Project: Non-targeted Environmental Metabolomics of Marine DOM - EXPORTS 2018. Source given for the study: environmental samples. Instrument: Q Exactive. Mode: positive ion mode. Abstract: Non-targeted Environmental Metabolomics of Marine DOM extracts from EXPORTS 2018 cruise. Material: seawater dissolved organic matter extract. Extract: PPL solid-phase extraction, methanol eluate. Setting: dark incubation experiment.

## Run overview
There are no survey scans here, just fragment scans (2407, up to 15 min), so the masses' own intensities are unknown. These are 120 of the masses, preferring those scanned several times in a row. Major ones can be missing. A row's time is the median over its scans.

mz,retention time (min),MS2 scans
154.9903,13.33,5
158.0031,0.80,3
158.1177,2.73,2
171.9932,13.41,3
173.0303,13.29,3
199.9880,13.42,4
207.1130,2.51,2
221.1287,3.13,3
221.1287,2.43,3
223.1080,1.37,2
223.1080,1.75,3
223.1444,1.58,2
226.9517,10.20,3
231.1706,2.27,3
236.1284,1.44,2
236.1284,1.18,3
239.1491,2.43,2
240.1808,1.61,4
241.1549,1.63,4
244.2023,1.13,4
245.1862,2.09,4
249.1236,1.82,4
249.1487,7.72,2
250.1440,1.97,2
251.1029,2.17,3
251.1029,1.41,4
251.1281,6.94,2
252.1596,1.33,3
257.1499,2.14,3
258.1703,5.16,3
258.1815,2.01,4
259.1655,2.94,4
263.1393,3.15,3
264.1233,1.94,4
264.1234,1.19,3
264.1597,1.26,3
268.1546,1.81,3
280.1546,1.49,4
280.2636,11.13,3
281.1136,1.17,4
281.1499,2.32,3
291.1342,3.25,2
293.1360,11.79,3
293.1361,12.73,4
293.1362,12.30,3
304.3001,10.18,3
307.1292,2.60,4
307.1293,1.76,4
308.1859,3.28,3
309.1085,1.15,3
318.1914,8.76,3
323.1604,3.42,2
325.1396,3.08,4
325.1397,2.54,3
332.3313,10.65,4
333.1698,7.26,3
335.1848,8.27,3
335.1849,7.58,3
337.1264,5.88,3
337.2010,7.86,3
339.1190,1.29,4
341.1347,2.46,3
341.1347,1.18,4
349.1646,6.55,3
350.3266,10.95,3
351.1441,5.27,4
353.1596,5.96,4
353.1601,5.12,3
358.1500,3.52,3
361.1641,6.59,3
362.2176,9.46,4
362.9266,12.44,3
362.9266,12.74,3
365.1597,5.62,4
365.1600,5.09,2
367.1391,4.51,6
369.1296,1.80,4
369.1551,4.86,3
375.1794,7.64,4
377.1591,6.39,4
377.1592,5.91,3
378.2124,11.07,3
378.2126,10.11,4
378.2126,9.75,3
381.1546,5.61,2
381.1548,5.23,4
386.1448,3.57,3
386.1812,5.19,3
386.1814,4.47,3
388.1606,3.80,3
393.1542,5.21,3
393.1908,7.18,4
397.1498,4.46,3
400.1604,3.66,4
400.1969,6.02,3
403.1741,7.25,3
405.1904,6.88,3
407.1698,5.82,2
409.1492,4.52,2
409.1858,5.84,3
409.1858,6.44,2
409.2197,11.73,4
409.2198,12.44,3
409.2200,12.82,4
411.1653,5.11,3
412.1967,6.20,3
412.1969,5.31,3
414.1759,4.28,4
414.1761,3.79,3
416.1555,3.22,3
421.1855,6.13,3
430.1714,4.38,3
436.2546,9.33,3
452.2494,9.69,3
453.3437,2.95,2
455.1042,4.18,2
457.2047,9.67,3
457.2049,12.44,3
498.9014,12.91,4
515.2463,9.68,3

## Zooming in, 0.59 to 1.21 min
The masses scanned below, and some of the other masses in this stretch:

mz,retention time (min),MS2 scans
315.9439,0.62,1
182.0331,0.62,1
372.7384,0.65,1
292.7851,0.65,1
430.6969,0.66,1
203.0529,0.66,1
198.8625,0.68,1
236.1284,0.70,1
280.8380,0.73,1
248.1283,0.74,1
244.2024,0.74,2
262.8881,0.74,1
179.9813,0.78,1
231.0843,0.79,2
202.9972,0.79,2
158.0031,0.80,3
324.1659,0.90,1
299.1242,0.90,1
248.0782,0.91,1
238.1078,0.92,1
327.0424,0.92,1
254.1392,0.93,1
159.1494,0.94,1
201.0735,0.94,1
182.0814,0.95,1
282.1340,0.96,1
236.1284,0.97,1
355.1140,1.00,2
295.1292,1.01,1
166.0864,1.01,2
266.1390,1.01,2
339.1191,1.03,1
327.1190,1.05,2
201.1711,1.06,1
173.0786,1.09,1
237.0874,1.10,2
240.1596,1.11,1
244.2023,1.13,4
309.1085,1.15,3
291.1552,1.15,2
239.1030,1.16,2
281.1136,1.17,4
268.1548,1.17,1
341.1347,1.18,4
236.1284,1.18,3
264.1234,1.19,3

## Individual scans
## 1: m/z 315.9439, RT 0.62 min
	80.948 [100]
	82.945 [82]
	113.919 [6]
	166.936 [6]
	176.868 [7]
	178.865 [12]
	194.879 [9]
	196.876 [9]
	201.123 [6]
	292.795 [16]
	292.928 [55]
Likely inorganic or metal-containing ion.

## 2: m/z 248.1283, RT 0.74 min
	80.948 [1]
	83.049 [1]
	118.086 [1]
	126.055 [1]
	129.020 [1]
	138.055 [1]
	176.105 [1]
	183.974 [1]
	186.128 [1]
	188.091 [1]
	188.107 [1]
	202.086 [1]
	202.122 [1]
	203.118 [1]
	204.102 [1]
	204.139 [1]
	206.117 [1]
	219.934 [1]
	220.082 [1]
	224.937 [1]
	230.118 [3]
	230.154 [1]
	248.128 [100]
Ion formula C14H18NO3+; adduct and structure open.
Assigned peaks:
- 83.049: C5H7O+
- 118.086: C5H12NO2+
- 126.055: C6H8NO2+
- 138.055: C7H8NO2+
- 186.128: C13H16N+
- 188.107: C12H14NO+
- 202.086: C12H12NO2+
- 204.102: C12H14NO2+
- 204.139: C13H18NO+
- 206.117: C12H16NO2+
- 230.118: C14H16NO2+
- 248.128: C14H18NO3+ precursor

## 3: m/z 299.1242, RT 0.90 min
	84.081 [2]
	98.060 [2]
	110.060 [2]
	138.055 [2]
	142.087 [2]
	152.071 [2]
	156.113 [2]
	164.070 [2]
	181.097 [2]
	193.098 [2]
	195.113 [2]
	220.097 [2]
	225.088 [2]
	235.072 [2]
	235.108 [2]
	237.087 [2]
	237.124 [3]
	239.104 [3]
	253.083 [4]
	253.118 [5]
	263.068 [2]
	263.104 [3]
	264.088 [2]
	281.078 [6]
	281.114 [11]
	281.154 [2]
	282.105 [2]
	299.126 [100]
Tentative composition C13H19N2O6+.
Assigned peaks:
- 84.081: C5H10N+
- 98.060: C5H8NO+
- 110.060: C6H8NO+
- 138.055: C7H8NO2+
- 142.087: C7H12NO2+
- 152.071: C8H10NO2+
- 164.070: C9H10NO2+
- 181.097: C9H13N2O2+
- 193.098: C10H13N2O2+
- 195.113: C10H15N2O2+
- 220.097: C12H14NO3+
- 225.088: C10H13N2O4+
- 235.072: C11H11N2O4+
- 235.108: C12H15N2O3+
- 237.087: C11H13N2O4+
- 237.124: C12H17N2O3+
- 239.104: C11H15N2O4+
- 253.118: C12H17N2O4+
- 281.114: C13H17N2O5+
- 299.126: C13H19N2O6+ precursor

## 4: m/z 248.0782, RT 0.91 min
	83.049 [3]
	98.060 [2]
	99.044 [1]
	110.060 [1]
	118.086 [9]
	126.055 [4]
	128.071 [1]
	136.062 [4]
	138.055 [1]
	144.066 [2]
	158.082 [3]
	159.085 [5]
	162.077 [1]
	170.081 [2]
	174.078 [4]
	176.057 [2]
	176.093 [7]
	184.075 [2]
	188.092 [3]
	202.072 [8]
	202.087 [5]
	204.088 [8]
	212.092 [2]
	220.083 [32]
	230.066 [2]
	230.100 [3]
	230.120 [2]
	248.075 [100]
Neutral losses: CO to 220.083, CO2 to 204.088, CH2O2 to 202.072, C2H2O3 to 174.078. Ranked ion formulas (unconfirmed): C10H10N5O3+, score 0.88. If right, neutral C10H9N5O3, [M+H]+. If C10H10N5O3+: fragments: 220.083 C9H10N5O2+, 204.088 C9H10N5O+, 202.072 C9H8N5O+, 176.093 C8H10N5+, 176.057 C7H6N5O+, 174.078 C8H8N5+, 162.077 C7H8N5+, 138.055 C7H8NO2+, 136.062 C5H6N5+, 126.055 C6H8NO2+, 110.060 C6H8NO+, 99.044 C5H7O2+, 83.049 C5H7O+.

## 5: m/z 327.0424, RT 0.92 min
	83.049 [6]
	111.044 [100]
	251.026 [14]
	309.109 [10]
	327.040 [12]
Low-mass fragments fit 111.044 C6H7O2+, 83.049 C5H7O+. Ranked ion formulas (unconfirmed): C18H12ClO4+, score 0.10.

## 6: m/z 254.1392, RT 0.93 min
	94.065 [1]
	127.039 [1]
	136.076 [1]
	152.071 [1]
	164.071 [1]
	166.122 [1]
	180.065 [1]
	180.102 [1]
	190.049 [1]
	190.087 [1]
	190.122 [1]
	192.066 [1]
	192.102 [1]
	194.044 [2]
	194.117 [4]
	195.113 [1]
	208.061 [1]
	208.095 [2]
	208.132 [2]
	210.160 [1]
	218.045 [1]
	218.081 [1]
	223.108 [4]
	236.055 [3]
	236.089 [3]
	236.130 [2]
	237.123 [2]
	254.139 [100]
Ion formula C13H20NO4+; adduct and structure open. This ion alone may not settle the call.

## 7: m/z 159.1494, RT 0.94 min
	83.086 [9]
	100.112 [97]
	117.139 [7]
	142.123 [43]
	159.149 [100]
Likely N-(6-aminohexyl)acetamide, CC(=O)NCCCCCCN (C8H18N2O, [M+H]+).
Assigned peaks:
- 83.086: C6H11+
- 100.112: C6H14N+ (*CCCCCCN)
- 117.139: C6H17N2+
- 142.123: C8H16NO+
- 159.149: C8H19N2O+ precursor
Structure candidates for C8H18N2O [M+H]+, most likely first:
- N-(6-aminohexyl)acetamide, CC(=O)NCCCCCCN, p=0.74
- none of these, p=0.26

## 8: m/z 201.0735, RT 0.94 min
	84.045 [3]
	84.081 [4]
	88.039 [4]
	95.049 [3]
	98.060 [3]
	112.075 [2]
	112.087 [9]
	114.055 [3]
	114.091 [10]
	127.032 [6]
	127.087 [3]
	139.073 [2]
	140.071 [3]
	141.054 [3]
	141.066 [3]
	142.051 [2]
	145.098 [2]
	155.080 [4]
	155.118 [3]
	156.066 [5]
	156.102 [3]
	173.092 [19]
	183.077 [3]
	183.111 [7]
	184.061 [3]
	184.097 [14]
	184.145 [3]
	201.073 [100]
Low-mass fragments fit 156.066 C7H10NO3+, 142.051 C6H8NO3+, 141.066 C6H9N2O2+, 141.054 C7H9O3+, 127.087 C6H11N2O+, 98.060 C5H8NO+, 84.045 C4H6NO+.

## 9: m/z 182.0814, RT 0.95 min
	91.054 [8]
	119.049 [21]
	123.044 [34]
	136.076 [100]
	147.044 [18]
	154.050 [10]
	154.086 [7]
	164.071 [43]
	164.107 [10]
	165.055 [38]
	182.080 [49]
Ion formula C9H12NO3+; adduct and structure open.
Assigned peaks:
- 91.054: C7H7+
- 119.049: C8H7O+
- 123.044: C7H7O2+
- 136.076: C8H10NO+
- 147.044: C9H7O2+
- 154.050: C7H8NO3+
- 154.086: C8H12NO2+
- 164.071: C9H10NO2+
- 165.055: C9H9O3+
- 182.080: C9H12NO3+ precursor

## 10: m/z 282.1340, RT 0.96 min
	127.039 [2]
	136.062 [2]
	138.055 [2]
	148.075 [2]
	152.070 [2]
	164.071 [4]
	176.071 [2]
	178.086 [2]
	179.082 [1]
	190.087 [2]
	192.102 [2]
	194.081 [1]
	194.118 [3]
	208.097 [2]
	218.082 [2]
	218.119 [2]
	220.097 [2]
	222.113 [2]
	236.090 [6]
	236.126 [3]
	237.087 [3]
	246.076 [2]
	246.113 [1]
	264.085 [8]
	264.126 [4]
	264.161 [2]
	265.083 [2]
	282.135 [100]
Tentative composition C14H20NO5+. This ion alone may not settle the call.
Assigned peaks:
- 127.039: C6H7O3+
- 138.055: C7H8NO2+
- 148.075: C9H10NO+
- 152.070: C8H10NO2+
- 164.071: C9H10NO2+
- 176.071: C10H10NO2+
- 178.086: C10H12NO2+
- 190.087: C11H12NO2+
- 192.102: C11H14NO2+
- 194.081: C10H12NO3+
- 194.118: C11H16NO2+
- 208.097: C11H14NO3+
- 218.082: C12H12NO3+
- 220.097: C12H14NO3+
- 222.113: C12H16NO3+
- 246.113: C14H16NO3+
- 282.135: C14H20NO5+ precursor

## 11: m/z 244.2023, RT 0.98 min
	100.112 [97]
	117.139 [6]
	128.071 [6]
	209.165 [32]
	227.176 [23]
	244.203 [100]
Tentatively N'-(6-aminohexyl)hexanediamide, NCCCCCCNC(=O)CCCCC(N)=O (C12H25N3O2, [M+H]+).
Assigned peaks:
- 100.112: C6H14N+
- 117.139: C6H17N2+
- 128.071: C6H10NO2+
- 209.165: C12H21N2O+
- 227.176: C12H23N2O2+
- 244.203: C12H26N3O2+ precursor
Structure candidates for C12H25N3O2 [M+H]+, most likely first:
- N'-(6-aminohexyl)hexanediamide, NCCCCCCNC(=O)CCCCC(N)=O, p=0.51
- none of these, p=0.49

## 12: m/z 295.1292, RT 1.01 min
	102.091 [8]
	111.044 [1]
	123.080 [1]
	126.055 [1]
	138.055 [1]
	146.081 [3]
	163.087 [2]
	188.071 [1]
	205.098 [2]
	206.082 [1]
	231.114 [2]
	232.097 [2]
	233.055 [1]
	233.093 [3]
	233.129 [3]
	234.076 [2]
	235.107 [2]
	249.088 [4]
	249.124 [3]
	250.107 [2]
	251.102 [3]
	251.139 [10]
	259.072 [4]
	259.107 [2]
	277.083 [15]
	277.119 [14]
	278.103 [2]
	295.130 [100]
Ion formula C14H19N2O5+; adduct and structure open.
Assigned peaks:
- 102.091: C5H12NO+
- 111.044: C6H7O2+
- 126.055: C6H8NO2+
- 138.055: C7H8NO2+
- 146.081: C6H12NO3+
- 163.087: C9H11N2O+
- 188.071: C11H10NO2+
- 205.098: C11H13N2O2+
- 206.082: C11H12NO3+
- 232.097: C13H14NO3+
- 233.055: C11H9N2O4+
- 233.093: C12H13N2O3+
- 233.129: C13H17N2O2+
- 234.076: C12H12NO4+
- 235.107: C12H15N2O3+
- 249.088: C12H13N2O4+
- 249.124: C13H17N2O3+
- 250.107: C13H16NO4+
- 251.102: C12H15N2O4+
- 251.139: C13H19N2O3+
- 277.119: C14H17N2O4+
- 278.103: C14H16NO5+
- 295.130: C14H19N2O5+ precursor

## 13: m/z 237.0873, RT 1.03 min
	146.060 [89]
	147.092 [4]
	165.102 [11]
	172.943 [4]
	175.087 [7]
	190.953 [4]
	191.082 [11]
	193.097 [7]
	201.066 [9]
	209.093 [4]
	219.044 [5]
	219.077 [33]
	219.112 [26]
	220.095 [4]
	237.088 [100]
C11H13N2O4+; most likely C11H12N2O4 as [M+H]+. No structure assigned. This scan alone may not settle the call.
Assigned peaks:
- 146.060: C9H8NO+
- 147.092: C9H11N2+
- 165.102: C9H13N2O+
- 175.087: C10H11N2O+
- 191.082: C10H11N2O2+
- 193.097: C10H13N2O2+
- 201.066: C11H9N2O2+
- 209.093: C10H13N2O3+
- 219.077: C11H11N2O3+
- 237.088: C11H13N2O4+ precursor

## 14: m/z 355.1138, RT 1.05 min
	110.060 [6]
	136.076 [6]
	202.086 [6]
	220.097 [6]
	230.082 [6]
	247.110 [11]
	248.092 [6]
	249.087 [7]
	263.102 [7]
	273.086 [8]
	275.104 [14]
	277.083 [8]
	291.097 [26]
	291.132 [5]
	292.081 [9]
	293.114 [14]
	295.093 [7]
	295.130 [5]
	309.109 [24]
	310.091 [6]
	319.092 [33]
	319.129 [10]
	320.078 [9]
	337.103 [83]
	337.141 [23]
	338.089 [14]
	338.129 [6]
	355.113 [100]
C15H19N2O8+; most likely C15H18N2O8 as [M+H]+. No structure assigned.
Assigned peaks:
- 110.060: C6H8NO+
- 136.076: C8H10NO+
- 202.086: C12H12NO2+
- 220.097: C12H14NO3+
- 230.082: C13H12NO3+
- 248.092: C13H14NO4+
- 249.087: C12H13N2O4+
- 263.102: C13H15N2O4+
- 273.086: C14H13N2O4+
- 275.104: C14H15N2O4+
- 277.083: C13H13N2O5+
- 291.097: C14H15N2O5+
- 292.081: C14H14NO6+
- 293.114: C14H17N2O5+
- 295.093: C13H15N2O6+
- 309.109: C14H17N2O6+
- 310.091: C14H16NO7+
- 320.078: C15H14NO7+
- 337.103: C15H17N2O7+
- 355.113: C15H19N2O8+ precursor

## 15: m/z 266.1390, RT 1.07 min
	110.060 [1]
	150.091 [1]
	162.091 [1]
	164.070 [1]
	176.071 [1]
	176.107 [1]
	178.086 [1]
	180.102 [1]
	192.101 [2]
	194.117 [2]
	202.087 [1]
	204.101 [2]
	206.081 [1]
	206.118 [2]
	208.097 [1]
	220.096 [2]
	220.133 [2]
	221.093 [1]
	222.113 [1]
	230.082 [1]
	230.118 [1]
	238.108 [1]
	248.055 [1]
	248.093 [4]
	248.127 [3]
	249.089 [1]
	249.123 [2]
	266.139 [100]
Ion formula C14H20NO4+; adduct and structure open.
Assigned peaks:
- 110.060: C6H8NO+
- 150.091: C9H12NO+
- 162.091: C10H12NO+
- 164.070: C9H10NO2+
- 176.071: C10H10NO2+
- 176.107: C11H14NO+
- 178.086: C10H12NO2+
- 180.102: C10H14NO2+
- 192.101: C11H14NO2+
- 194.117: C11H16NO2+
- 202.087: C12H12NO2+
- 206.081: C11H12NO3+
- 206.118: C12H16NO2+
- 208.097: C11H14NO3+
- 220.096: C12H14NO3+
- 220.133: C13H18NO2+
- 222.113: C12H16NO3+
- 230.118: C14H16NO2+
- 238.108: C12H16NO4+
- 248.127: C14H18NO3+
- 266.139: C14H20NO4+ precursor

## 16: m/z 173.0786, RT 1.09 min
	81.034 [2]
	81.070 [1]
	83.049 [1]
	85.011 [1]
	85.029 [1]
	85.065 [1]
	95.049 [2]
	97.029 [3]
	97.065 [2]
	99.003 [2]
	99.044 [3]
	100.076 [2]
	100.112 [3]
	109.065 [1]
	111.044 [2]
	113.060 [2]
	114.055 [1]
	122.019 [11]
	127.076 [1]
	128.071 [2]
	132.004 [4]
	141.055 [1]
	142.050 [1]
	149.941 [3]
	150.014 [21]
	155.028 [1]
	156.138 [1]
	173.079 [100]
Tentative composition C6H14NaO4+.

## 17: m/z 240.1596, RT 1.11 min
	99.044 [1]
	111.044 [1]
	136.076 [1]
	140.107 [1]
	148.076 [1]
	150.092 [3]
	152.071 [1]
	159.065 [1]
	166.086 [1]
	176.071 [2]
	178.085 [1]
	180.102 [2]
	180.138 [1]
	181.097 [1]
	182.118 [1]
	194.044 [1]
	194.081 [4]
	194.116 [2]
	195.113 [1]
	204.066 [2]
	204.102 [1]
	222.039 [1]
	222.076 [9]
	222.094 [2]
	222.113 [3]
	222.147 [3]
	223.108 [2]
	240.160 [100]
Tentative composition C13H22NO3+. This scan alone may not settle the call.

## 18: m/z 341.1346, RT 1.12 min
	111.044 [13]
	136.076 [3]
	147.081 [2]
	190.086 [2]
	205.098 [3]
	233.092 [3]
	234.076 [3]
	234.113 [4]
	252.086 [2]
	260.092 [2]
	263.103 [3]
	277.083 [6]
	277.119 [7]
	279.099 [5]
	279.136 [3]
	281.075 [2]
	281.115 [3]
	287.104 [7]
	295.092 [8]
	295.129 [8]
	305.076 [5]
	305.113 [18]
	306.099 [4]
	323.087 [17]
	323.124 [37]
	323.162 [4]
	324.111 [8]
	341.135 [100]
C15H21N2O7+; most likely C15H20N2O7 as [M+H]+. No structure assigned. Likely class: Carboxylic acids and derivatives.
Assigned peaks:
- 111.044: C6H7O2+
- 136.076: C8H10NO+
- 147.081: C10H11O+
- 190.086: C11H12NO2+
- 205.098: C11H13N2O2+
- 233.092: C12H13N2O3+
- 234.076: C12H12NO4+
- 234.113: C13H16NO3+
- 252.086: C12H14NO5+
- 260.092: C14H14NO4+
- 263.103: C13H15N2O4+
- 277.119: C14H17N2O4+
- 279.099: C13H15N2O5+
- 287.104: C15H15N2O4+
- 295.129: C14H19N2O5+
- 305.113: C15H17N2O5+
- 323.124: C15H19N2O6+
- 341.135: C15H21N2O7+ precursor

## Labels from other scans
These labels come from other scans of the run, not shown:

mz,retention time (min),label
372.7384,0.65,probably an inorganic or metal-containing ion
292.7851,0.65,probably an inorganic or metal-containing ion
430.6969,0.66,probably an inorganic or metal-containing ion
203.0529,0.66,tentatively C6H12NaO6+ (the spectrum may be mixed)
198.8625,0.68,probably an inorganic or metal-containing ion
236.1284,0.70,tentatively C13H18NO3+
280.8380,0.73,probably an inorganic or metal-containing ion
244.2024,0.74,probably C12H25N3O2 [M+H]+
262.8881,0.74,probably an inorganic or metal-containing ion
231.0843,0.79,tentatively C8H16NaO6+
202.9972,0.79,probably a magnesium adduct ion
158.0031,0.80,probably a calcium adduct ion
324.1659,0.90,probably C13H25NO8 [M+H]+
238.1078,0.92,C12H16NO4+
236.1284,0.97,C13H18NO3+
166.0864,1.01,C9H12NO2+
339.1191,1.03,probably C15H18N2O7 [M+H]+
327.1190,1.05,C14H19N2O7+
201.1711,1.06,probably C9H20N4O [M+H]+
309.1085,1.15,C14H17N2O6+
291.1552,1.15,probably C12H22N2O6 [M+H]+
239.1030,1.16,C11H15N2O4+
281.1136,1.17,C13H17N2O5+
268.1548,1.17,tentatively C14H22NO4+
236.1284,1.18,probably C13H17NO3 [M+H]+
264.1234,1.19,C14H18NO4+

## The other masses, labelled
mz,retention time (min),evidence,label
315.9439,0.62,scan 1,probably an inorganic or metal-containing ion
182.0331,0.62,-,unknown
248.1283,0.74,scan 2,C14H18NO3+
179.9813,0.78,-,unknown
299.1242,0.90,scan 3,tentatively C13H19N2O6+
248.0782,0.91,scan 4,unknown
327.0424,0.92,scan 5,unknown
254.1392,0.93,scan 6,probably C13H20NO4+
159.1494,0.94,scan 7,"likely N-(6-aminohexyl)acetamide, C8H18N2O [M+H]+"
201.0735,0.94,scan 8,unknown
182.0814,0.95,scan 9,C9H12NO3+
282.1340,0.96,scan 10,tentatively C14H20NO5+
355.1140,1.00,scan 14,probably C15H18N2O8 [M+H]+
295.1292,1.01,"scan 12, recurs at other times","C14H19N2O5+ (perhaps background, or a peak's tail)"
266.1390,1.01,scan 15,C14H20NO4+
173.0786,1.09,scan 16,tentatively C6H14NaO4+
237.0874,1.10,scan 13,probably C11H12N2O4 [M+H]+
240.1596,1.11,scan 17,tentatively C13H22NO3+
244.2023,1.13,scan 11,"tentatively N'-(6-aminohexyl)hexanediamide, C12H25N3O2 [M+H]+, usually a lab contaminant"
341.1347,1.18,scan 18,probably C15H20N2O7 [M+H]+